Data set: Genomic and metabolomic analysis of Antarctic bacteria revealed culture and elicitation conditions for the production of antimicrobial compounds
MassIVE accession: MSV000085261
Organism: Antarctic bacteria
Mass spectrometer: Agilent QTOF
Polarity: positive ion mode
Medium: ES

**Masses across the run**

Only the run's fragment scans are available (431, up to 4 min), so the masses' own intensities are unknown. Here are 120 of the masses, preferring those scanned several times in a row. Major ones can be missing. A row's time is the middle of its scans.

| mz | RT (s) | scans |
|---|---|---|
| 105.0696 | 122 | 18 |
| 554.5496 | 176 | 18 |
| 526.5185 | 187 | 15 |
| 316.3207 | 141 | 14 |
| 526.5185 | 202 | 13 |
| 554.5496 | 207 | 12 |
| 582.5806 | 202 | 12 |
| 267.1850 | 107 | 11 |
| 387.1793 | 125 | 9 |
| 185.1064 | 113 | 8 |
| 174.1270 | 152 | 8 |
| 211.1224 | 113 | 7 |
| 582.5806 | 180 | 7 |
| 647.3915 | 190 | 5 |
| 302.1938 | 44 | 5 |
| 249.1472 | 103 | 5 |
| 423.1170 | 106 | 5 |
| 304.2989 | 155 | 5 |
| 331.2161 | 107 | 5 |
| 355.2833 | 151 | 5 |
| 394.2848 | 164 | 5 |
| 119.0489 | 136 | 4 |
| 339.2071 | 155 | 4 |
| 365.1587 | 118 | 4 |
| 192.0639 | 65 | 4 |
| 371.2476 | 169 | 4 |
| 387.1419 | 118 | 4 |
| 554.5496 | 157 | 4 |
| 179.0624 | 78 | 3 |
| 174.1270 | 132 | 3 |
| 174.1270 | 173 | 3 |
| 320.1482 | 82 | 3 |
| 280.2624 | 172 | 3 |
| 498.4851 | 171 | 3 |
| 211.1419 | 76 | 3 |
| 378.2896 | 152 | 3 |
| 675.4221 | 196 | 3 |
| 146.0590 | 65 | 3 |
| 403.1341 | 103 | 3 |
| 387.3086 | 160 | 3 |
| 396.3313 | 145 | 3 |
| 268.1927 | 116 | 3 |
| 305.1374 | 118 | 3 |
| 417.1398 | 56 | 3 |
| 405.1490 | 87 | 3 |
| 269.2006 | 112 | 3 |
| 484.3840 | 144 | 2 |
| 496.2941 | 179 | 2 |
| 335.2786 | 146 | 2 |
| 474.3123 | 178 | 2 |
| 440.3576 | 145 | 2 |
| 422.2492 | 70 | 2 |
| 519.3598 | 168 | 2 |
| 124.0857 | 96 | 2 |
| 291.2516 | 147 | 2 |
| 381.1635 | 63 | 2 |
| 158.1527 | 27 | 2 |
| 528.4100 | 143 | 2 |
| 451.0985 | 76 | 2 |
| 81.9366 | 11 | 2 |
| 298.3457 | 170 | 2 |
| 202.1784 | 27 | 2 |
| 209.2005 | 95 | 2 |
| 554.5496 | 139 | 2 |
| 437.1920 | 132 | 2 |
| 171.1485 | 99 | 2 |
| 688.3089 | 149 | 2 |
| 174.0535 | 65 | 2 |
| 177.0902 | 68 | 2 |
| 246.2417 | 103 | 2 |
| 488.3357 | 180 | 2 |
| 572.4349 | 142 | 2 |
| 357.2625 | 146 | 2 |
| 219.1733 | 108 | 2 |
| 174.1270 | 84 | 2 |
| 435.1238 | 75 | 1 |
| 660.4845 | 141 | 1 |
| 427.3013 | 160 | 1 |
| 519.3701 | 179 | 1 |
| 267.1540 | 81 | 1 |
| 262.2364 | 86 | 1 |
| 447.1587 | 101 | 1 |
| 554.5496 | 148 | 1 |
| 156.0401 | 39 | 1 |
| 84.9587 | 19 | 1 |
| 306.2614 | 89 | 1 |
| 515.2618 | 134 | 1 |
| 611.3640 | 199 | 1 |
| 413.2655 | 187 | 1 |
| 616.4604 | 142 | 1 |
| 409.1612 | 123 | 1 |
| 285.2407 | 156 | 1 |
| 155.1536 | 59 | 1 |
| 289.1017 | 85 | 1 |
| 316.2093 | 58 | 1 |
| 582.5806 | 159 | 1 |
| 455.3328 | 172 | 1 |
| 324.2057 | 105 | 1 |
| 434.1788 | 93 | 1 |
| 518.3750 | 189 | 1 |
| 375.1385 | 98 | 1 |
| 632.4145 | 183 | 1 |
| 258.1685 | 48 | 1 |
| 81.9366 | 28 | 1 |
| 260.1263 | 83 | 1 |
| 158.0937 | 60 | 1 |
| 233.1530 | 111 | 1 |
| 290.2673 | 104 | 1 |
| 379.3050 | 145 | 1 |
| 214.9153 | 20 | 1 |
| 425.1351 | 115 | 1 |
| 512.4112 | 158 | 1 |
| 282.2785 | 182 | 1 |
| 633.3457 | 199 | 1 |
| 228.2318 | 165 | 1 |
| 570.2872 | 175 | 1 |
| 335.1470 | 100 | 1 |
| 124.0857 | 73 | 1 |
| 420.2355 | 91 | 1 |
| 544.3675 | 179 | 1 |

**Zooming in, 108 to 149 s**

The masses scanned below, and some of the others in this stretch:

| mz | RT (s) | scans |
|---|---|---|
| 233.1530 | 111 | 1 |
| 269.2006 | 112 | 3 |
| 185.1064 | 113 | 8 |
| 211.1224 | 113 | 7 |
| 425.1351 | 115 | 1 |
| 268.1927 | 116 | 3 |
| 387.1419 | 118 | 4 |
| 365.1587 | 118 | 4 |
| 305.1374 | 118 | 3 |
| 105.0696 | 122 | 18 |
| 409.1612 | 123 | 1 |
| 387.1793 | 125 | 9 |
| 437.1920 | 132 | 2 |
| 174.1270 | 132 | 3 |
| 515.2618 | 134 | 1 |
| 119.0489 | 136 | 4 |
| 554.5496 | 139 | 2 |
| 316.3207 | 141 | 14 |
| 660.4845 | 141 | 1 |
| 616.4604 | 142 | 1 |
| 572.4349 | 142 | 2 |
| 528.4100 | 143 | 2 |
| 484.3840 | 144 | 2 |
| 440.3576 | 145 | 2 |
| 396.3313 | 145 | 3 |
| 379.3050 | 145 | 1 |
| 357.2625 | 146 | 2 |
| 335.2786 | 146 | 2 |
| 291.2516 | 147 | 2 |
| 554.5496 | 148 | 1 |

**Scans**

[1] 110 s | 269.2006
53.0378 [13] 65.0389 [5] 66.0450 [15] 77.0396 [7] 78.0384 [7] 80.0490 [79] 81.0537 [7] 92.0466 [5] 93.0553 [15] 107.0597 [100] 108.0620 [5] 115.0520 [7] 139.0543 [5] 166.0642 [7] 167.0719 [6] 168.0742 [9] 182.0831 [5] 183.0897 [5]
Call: Likely 6PPD, CC(C)CC(C)Nc1ccc(Nc2ccccc2)cc1 (C18H24N2, [M+H]+). (p = 0.89). Likely class: Organonitrogen compounds.
Chance of each structure for C18H24N2 [M+H]+:
6PPD, CC(C)CC(C)Nc1ccc(Nc2ccccc2)cc1 0.89
4-N-hexan-2-yl-1-N-phenylbenzene-1,4-diamine, CCCCC(C)Nc1ccc(Nc2ccccc2)cc1 0.04
none of these 0.07
Peak assignments:
53.0378 = C4H5+
65.0389 = C5H5+
77.0396 = C6H5+ phenyl
80.0490 = C5H6N+
107.0597 = C6H7N2+
139.0543 = C11H7+
183.0897 = C12H11N2+ (C6H14 lost)

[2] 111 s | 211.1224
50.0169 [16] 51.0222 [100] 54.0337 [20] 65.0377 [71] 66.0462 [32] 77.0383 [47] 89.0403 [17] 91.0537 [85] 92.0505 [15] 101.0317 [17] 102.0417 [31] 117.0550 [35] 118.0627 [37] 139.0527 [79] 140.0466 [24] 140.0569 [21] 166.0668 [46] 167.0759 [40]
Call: Likely formula C14H14N2 ([M+H]+, ion C14H15N2+). (p = 0.86).
Chance of each structure for C14H14N2 [M+H]+:
N,N-diphenylaziridin-1-amine, c1ccc(N(c2ccccc2)N2CC2)cc1 0.07
2-ethenyl-1,1-diphenylhydrazine, C=CNN(c1ccccc1)c1ccccc1 0.05
none of these 0.88
Peak assignments:
51.0222 = C4H3+
54.0337 = C3H4N+
65.0377 = C5H5+
77.0383 = C6H5+
91.0537 = C7H7+
92.0505 = C6H6N+
139.0527 = C11H7+ (C3H8N2 lost)

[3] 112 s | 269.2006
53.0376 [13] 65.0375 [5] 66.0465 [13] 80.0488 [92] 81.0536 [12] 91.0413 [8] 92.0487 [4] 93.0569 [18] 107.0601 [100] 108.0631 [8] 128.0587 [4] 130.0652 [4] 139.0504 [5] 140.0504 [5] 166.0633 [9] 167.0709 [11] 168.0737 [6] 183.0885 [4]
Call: Likely 6PPD, CC(C)CC(C)Nc1ccc(Nc2ccccc2)cc1 (C18H24N2, [M+H]+). (p = 0.89). Likely class: Organonitrogen compounds.
Chance of each structure for C18H24N2 [M+H]+:
6PPD, CC(C)CC(C)Nc1ccc(Nc2ccccc2)cc1 0.89
4-N-hexan-2-yl-1-N-phenylbenzene-1,4-diamine, CCCCC(C)Nc1ccc(Nc2ccccc2)cc1 0.04
none of these 0.07
Peak assignments:
53.0376 = C4H5+
65.0375 = C5H5+
80.0488 = C5H6N+
92.0487 = C6H6N+
107.0601 = C6H7N2+
130.0652 = C9H8N+
140.0504 = C10H6N+

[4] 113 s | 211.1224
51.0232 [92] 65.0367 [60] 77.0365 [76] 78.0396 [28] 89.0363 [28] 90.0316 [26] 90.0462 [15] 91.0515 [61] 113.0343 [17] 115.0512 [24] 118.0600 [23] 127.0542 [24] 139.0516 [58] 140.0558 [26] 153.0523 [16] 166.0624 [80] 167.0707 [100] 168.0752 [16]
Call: Composition C14H15N2+; not identified further. This scan alone may not settle the call. Some main peaks are unassigned, so the spectrum may be mixed.

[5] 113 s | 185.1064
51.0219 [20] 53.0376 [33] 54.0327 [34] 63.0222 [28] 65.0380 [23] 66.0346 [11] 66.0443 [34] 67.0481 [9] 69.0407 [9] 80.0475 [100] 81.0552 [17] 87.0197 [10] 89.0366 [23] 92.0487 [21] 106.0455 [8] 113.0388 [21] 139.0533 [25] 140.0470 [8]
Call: Likely formula C12H12N2 ([M+H]+, ion C12H13N2+). (p = 0.96).
Peak assignments:
51.0219 = C4H3+
53.0376 = C4H5+
54.0327 = C3H4N+
63.0222 = C5H3+
65.0380 = C5H5+
66.0346 = C4H4N+
92.0487 = C6H6N+ (C6H7N lost)
113.0388 = C9H5+ (C3H8N2 lost)
139.0533 = C11H7+ (CH6N2 lost)

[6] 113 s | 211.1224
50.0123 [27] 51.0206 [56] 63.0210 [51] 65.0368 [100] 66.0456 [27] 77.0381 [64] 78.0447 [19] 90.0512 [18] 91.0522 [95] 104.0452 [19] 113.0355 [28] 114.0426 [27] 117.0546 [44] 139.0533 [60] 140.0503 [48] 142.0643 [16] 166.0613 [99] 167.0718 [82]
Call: Composition C14H15N2+; not identified further. This scan alone may not settle the call. Some main peaks are unassigned, so the spectrum may be mixed.

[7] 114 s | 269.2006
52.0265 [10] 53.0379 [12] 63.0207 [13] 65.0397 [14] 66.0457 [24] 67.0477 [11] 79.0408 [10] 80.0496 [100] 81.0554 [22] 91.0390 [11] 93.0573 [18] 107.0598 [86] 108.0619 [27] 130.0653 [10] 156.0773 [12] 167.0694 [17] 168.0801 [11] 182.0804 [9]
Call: Likely 6PPD, CC(C)CC(C)Nc1ccc(Nc2ccccc2)cc1 (C18H24N2, [M+H]+). (p = 0.87). Likely class: Organonitrogen compounds.
Chance of each structure for C18H24N2 [M+H]+:
6PPD, CC(C)CC(C)Nc1ccc(Nc2ccccc2)cc1 0.87
4-N-hexan-2-yl-1-N-phenylbenzene-1,4-diamine, CCCCC(C)Nc1ccc(Nc2ccccc2)cc1 0.04
none of these 0.09
Peak assignments:
53.0379 = C4H5+
65.0397 = C5H5+
80.0496 = C5H6N+
107.0598 = C6H7N2+
130.0653 = C9H8N+
168.0801 = C12H10N+

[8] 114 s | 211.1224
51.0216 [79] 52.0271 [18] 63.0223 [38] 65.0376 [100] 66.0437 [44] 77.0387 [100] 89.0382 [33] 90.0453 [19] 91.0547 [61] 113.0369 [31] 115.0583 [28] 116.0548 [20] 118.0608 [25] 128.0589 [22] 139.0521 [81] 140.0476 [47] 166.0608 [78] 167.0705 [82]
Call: Likely formula C14H14N2 ([M+H]+, ion C14H15N2+). (p = 0.87).
Chance of each structure for C14H14N2 [M+H]+:
N,N-diphenylaziridin-1-amine, c1ccc(N(c2ccccc2)N2CC2)cc1 0.07
2-ethenyl-1,1-diphenylhydrazine, C=CNN(c1ccccc1)c1ccccc1 0.05
none of these 0.88
Peak assignments:
51.0216 = C4H3+
63.0223 = C5H3+
65.0376 = C5H5+
77.0387 = C6H5+
89.0382 = C7H5+
91.0547 = C7H7+
113.0369 = C9H5+ (C5H10N2 lost)
140.0476 = C10H6N+ (C4H9N lost)

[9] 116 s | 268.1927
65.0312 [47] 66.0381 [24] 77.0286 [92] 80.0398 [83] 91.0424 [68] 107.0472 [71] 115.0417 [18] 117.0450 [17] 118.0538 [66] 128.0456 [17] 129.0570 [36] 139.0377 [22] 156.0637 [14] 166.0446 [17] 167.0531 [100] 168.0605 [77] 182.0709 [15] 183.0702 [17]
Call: Unknown.

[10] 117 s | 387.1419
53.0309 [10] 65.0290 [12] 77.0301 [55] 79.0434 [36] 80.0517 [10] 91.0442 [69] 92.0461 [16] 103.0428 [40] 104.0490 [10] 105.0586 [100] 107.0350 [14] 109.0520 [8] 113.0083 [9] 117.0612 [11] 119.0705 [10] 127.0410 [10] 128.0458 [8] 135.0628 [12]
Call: Tentative composition C19H24NaO7+. This ion alone may not settle the call. Some main peaks are unassigned, so the spectrum may be mixed.

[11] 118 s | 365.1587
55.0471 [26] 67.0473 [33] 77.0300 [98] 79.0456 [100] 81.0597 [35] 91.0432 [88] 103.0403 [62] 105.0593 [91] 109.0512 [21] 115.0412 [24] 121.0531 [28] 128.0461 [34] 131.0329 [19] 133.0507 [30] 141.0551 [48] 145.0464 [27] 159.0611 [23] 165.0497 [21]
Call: Tentative composition C19H25O7+. This scan alone may not settle the call. Some main peaks are unassigned, so the spectrum may be mixed.

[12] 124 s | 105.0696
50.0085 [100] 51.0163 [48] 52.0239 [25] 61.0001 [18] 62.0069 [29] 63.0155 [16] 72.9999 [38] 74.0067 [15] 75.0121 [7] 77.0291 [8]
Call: Composition C8H9+; not identified further. Some main peaks are unassigned, so the spectrum may be mixed.

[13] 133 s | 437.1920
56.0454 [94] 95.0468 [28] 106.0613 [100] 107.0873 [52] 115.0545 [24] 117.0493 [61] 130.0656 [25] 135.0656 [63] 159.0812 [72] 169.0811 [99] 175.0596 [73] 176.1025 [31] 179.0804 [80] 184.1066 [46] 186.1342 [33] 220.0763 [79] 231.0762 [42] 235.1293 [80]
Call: Tentative composition C24H30NaO6+. This scan alone may not settle the call. (p = 0.85).
Chance of each structure for C24H30O6 [M+Na]+:
Eplerenone, COC(=O)C1CC2=CC(=O)CCC2(C)C23OC2CC2(C)C(CCC24CCC(=O)O4)C13 0.24
none of these 0.76
Peak assignments:
95.0468 = C4H8NaO+
115.0545 = C9H7+
135.0656 = C5H11O4+
159.0812 = C11H11O+
175.0596 = C7H11O5+
231.0762 = C15H12NaO+
235.1293 = C12H20NaO3+

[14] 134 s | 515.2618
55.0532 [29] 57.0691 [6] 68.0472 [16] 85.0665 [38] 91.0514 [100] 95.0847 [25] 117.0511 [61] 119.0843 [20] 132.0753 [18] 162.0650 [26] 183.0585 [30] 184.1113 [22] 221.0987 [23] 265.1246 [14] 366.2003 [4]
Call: Tentative composition C24H44KO9+. This ion alone may not settle the call. Some main peaks are unassigned, so the spectrum may be mixed.

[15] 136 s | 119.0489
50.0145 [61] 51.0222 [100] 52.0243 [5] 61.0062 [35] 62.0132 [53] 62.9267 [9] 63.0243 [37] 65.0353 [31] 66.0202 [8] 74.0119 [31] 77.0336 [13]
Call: Likely formula C8H6O ([M+H]+, ion C8H7O+). This scan alone may not settle the call. (p = 0.73).
Peak assignments:
51.0222 = C4H3+ (C4H4O lost)
63.0243 = C5H3+ (C3H4O lost)

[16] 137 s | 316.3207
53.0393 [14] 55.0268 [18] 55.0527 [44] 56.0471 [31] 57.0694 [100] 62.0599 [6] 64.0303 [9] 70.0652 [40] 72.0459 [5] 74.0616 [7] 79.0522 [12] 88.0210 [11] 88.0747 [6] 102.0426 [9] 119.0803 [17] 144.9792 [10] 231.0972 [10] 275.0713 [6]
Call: Composition C19H42NO2+; not identified further. This scan alone may not settle the call. (p = 0.95).
Chance of each structure for C19H38O2 [M+NH4]+:
Isopropyl palmitate, CCCCCCCCCCCCCCCC(=O)OC(C)C 0.20
Methyl stearate, CCCCCCCCCCCCCCCCCC(=O)OC 0.16
none of these 0.64
Peak assignments:
53.0393 = C4H5+
55.0527 = C4H7+
57.0694 = C4H9+
62.0599 = C2H8NO+
70.0652 = C4H8N+
88.0747 = C4H10NO+

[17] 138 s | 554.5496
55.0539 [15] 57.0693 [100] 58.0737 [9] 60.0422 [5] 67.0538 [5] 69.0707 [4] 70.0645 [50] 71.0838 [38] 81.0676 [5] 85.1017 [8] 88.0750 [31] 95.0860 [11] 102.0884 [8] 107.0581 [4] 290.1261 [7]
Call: Tentative composition C35H72NO3+. (p = 0.88).
Peak assignments:
55.0539 = C4H7+
57.0693 = C4H9+
67.0538 = C5H7+
69.0707 = C5H9+
71.0838 = C5H11+
85.1017 = C6H13+
95.0860 = C7H11+

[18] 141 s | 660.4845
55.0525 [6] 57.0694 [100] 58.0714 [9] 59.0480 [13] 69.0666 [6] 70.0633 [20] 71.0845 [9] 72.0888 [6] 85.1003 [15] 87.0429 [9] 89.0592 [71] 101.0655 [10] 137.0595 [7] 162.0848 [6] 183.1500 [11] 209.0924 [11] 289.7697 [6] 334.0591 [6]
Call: Composition C32H70NO12+; not identified further. (p = 0.94). Likely class: Organooxygen compounds. This scan alone may not settle the call.
Peak assignments:
55.0525 = C4H7+
57.0694 = C4H9+
59.0480 = C3H7O+
71.0845 = C5H11+
85.1003 = C6H13+
87.0429 = C4H7O2+
89.0592 = C4H9O2+
137.0595 = C8H9O2+

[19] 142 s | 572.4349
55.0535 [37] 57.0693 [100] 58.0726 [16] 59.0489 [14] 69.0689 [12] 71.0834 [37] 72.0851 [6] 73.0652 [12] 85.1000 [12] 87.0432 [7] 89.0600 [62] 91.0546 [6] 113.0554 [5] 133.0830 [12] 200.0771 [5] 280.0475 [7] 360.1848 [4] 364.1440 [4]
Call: [M+NH4]+ of C28H58O10; a weak lead is CCCCCCCCCCOCCOCCOCCOCCOCCOCCOCCOCCOCCO or something close to it. (p = 0.56). Likely class: Organooxygen compounds.
Peak assignments:
55.0535 = C4H7+
57.0693 = C4H9+
59.0489 = C3H7O+
69.0689 = C5H9+
73.0652 = C4H9O+
85.1000 = C6H13+
87.0432 = C4H7O2+
89.0600 = C4H9O2+
91.0546 = C7H7+
200.0771 = C5H14NO7+
360.1848 = C13H30NO10+

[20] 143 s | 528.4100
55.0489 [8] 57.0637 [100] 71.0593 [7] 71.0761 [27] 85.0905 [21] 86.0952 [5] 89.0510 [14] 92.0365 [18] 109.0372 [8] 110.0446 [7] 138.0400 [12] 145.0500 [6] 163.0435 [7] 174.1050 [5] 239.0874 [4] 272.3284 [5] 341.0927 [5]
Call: Tentative composition C26H58NO9+. This scan alone may not settle the call. Some main peaks are unassigned, so the spectrum may be mixed.

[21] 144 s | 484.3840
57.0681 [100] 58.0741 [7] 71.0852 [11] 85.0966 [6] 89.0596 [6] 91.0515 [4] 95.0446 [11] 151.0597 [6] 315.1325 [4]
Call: [M+NH4]+ of C24H50O8; a weak lead is CCCCCCCCCCOCCOCCOCCOCCOCCOCCOCCO or something close to it. This scan alone may not settle the call. (p = 0.54).
Peak assignments:
57.0681 = C4H9+
71.0852 = C5H11+
89.0596 = C4H9O2+
151.0597 = C5H11O5+

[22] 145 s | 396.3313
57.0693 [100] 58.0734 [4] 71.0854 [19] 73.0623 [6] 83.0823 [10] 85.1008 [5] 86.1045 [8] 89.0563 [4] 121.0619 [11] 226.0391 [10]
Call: Likely formula C20H42O6 ([M+NH4]+, ion C20H46NO6+). This scan alone may not settle the call. (p = 0.72).
Chance of each structure for C20H42O6 [M+NH4]+:
2-[2-[2-[2-(2-decoxyethoxy)ethoxy]ethoxy]ethoxy]ethanol, CCCCCCCCCCOCCOCCOCCOCCOCCO 0.27
CCCCCCC(C)CCOCCOCCOCCOCCOCCO 0.04
none of these 0.69
Peak assignments:
57.0693 = C4H9+
71.0854 = C5H11+
85.1008 = C6H13+

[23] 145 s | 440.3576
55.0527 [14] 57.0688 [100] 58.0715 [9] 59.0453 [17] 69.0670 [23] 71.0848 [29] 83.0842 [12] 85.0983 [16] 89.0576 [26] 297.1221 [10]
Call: Likely formula C22H46O7 ([M+NH4]+, ion C22H50NO7+). (p = 0.90). Likely class: Organooxygen compounds. This scan alone may not settle the call.
Chance of each structure for C22H46O7 [M+NH4]+:
CCCCCCCCCCOCCOCCOCCOCCOCCOCCO 0.47
CC(C)CCCCCCCOCCOCCOCCOCCOCCOCCO 0.04
none of these 0.49
Peak assignments:
55.0527 = C4H7+
57.0688 = C4H9+
71.0848 = C5H11+
83.0842 = C6H11+

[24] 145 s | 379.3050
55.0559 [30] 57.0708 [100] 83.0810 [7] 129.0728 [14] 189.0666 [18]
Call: Tentative composition C20H43O6+. This ion alone may not settle the call. (p = 0.74).
Peak assignments:
57.0708 = C4H9+

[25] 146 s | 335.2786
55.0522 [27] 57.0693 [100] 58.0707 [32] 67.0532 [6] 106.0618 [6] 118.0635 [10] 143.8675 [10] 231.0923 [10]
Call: Likely formula C18H38O5 ([M+H]+, ion C18H39O5+). (p = 0.92). Likely class: Organooxygen compounds. This scan alone may not settle the call.
Chance of each structure for C18H38O5 [M+H]+:
2-[2-[2-(2-decoxyethoxy)ethoxy]ethoxy]ethanol, CCCCCCCCCCOCCOCCOCCOCCO 0.42
2-[2-[2-[2-(3-methylnonoxy)ethoxy]ethoxy]ethoxy]ethanol, CCCCCCC(C)CCOCCOCCOCCOCCO 0.05
none of these 0.53
Peak assignments:
57.0693 = C4H9+
67.0532 = C5H7+

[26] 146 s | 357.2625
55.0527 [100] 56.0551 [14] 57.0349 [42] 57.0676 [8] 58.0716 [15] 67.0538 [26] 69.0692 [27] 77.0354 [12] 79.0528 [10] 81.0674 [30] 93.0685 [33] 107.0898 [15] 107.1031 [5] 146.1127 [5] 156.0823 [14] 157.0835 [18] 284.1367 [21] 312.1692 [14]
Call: Comes out with scan 25, and the two masses fit one molecule, C18H38O5, as [M+H]+ there and [M+Na]+ here. Without that clue: Likely formula C20H36O5 ([M+H]+, ion C20H37O5+). (p = 0.84).
Peak assignments:
55.0527 = C4H7+
57.0349 = C3H5O+
67.0538 = C5H7+
69.0692 = C5H9+
79.0528 = C6H7+
93.0685 = C7H9+

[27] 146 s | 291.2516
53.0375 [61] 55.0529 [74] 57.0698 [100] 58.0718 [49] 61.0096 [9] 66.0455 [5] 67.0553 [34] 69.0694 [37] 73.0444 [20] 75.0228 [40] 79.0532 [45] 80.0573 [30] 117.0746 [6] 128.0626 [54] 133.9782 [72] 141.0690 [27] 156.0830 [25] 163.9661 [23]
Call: Tentative composition C16H35O4+. This scan alone may not settle the call. (p = 0.73).
Peak assignments:
53.0375 = C4H5+
55.0529 = C4H7+
57.0698 = C4H9+
67.0553 = C5H7+
69.0694 = C5H9+
79.0532 = C6H7+

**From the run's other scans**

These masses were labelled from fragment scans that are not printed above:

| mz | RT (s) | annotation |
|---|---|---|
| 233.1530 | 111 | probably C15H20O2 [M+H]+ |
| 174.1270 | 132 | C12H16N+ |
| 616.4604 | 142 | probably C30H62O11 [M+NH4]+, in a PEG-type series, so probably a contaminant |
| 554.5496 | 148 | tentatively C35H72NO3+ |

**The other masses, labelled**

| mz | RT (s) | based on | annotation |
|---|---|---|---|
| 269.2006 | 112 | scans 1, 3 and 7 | likely 6PPD, C18H24N2 [M+H]+, usually a lab contaminant |
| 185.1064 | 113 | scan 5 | probably C12H12N2 [M+H]+ |
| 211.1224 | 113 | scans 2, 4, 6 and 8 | probably C14H14N2 [M+H]+ |
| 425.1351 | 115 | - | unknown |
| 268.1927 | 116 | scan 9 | unknown |
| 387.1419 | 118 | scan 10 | tentatively C19H24NaO7+ (the spectrum may be mixed) |
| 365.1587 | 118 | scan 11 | tentatively C19H25O7+ (the spectrum may be mixed) |
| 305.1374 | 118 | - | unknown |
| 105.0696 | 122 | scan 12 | probably C8H9+ (the spectrum may be mixed) |
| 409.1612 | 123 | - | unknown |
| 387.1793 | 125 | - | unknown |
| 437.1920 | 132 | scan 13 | tentatively C24H30NaO6+ |
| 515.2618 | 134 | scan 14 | tentatively C24H44KO9+ (the spectrum may be mixed) |
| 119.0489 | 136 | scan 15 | probably C8H6O [M+H]+ |
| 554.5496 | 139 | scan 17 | tentatively C35H72NO3+ |
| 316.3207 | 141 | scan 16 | probably C19H42NO2+ |
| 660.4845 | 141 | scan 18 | probably C32H70NO12+, in a PEG-type series, so probably a contaminant |
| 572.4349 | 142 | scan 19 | tentatively CCCCCCCCCCOCCOCCOCCOCCOCCOCCOCCOCCOCCO or an isomer, C28H58O10 [M+NH4]+, usually a lab contaminant |
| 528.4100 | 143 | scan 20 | tentatively C26H58NO9+ (the spectrum may be mixed), in a PEG-type series, so probably a contaminant |
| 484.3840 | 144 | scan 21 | tentatively CCCCCCCCCCOCCOCCOCCOCCOCCOCCOCCO or an isomer, C24H50O8 [M+NH4]+, usually a lab contaminant |
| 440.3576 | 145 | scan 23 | probably C22H46O7 [M+NH4]+, in a PEG-type series, so probably a contaminant |
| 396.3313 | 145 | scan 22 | probably C20H42O6 [M+NH4]+, in a PEG-type series, so probably a contaminant |
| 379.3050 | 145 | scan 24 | tentatively C20H43O6+ |
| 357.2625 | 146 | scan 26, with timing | probably C20H36O5 [M+H]+, though it may just be [M+Na]+ of the molecule that gives 335.2786 (C18H38O5) |
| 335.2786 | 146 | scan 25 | probably C18H38O5 [M+H]+ |
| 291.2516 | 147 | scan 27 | tentatively C16H35O4+ |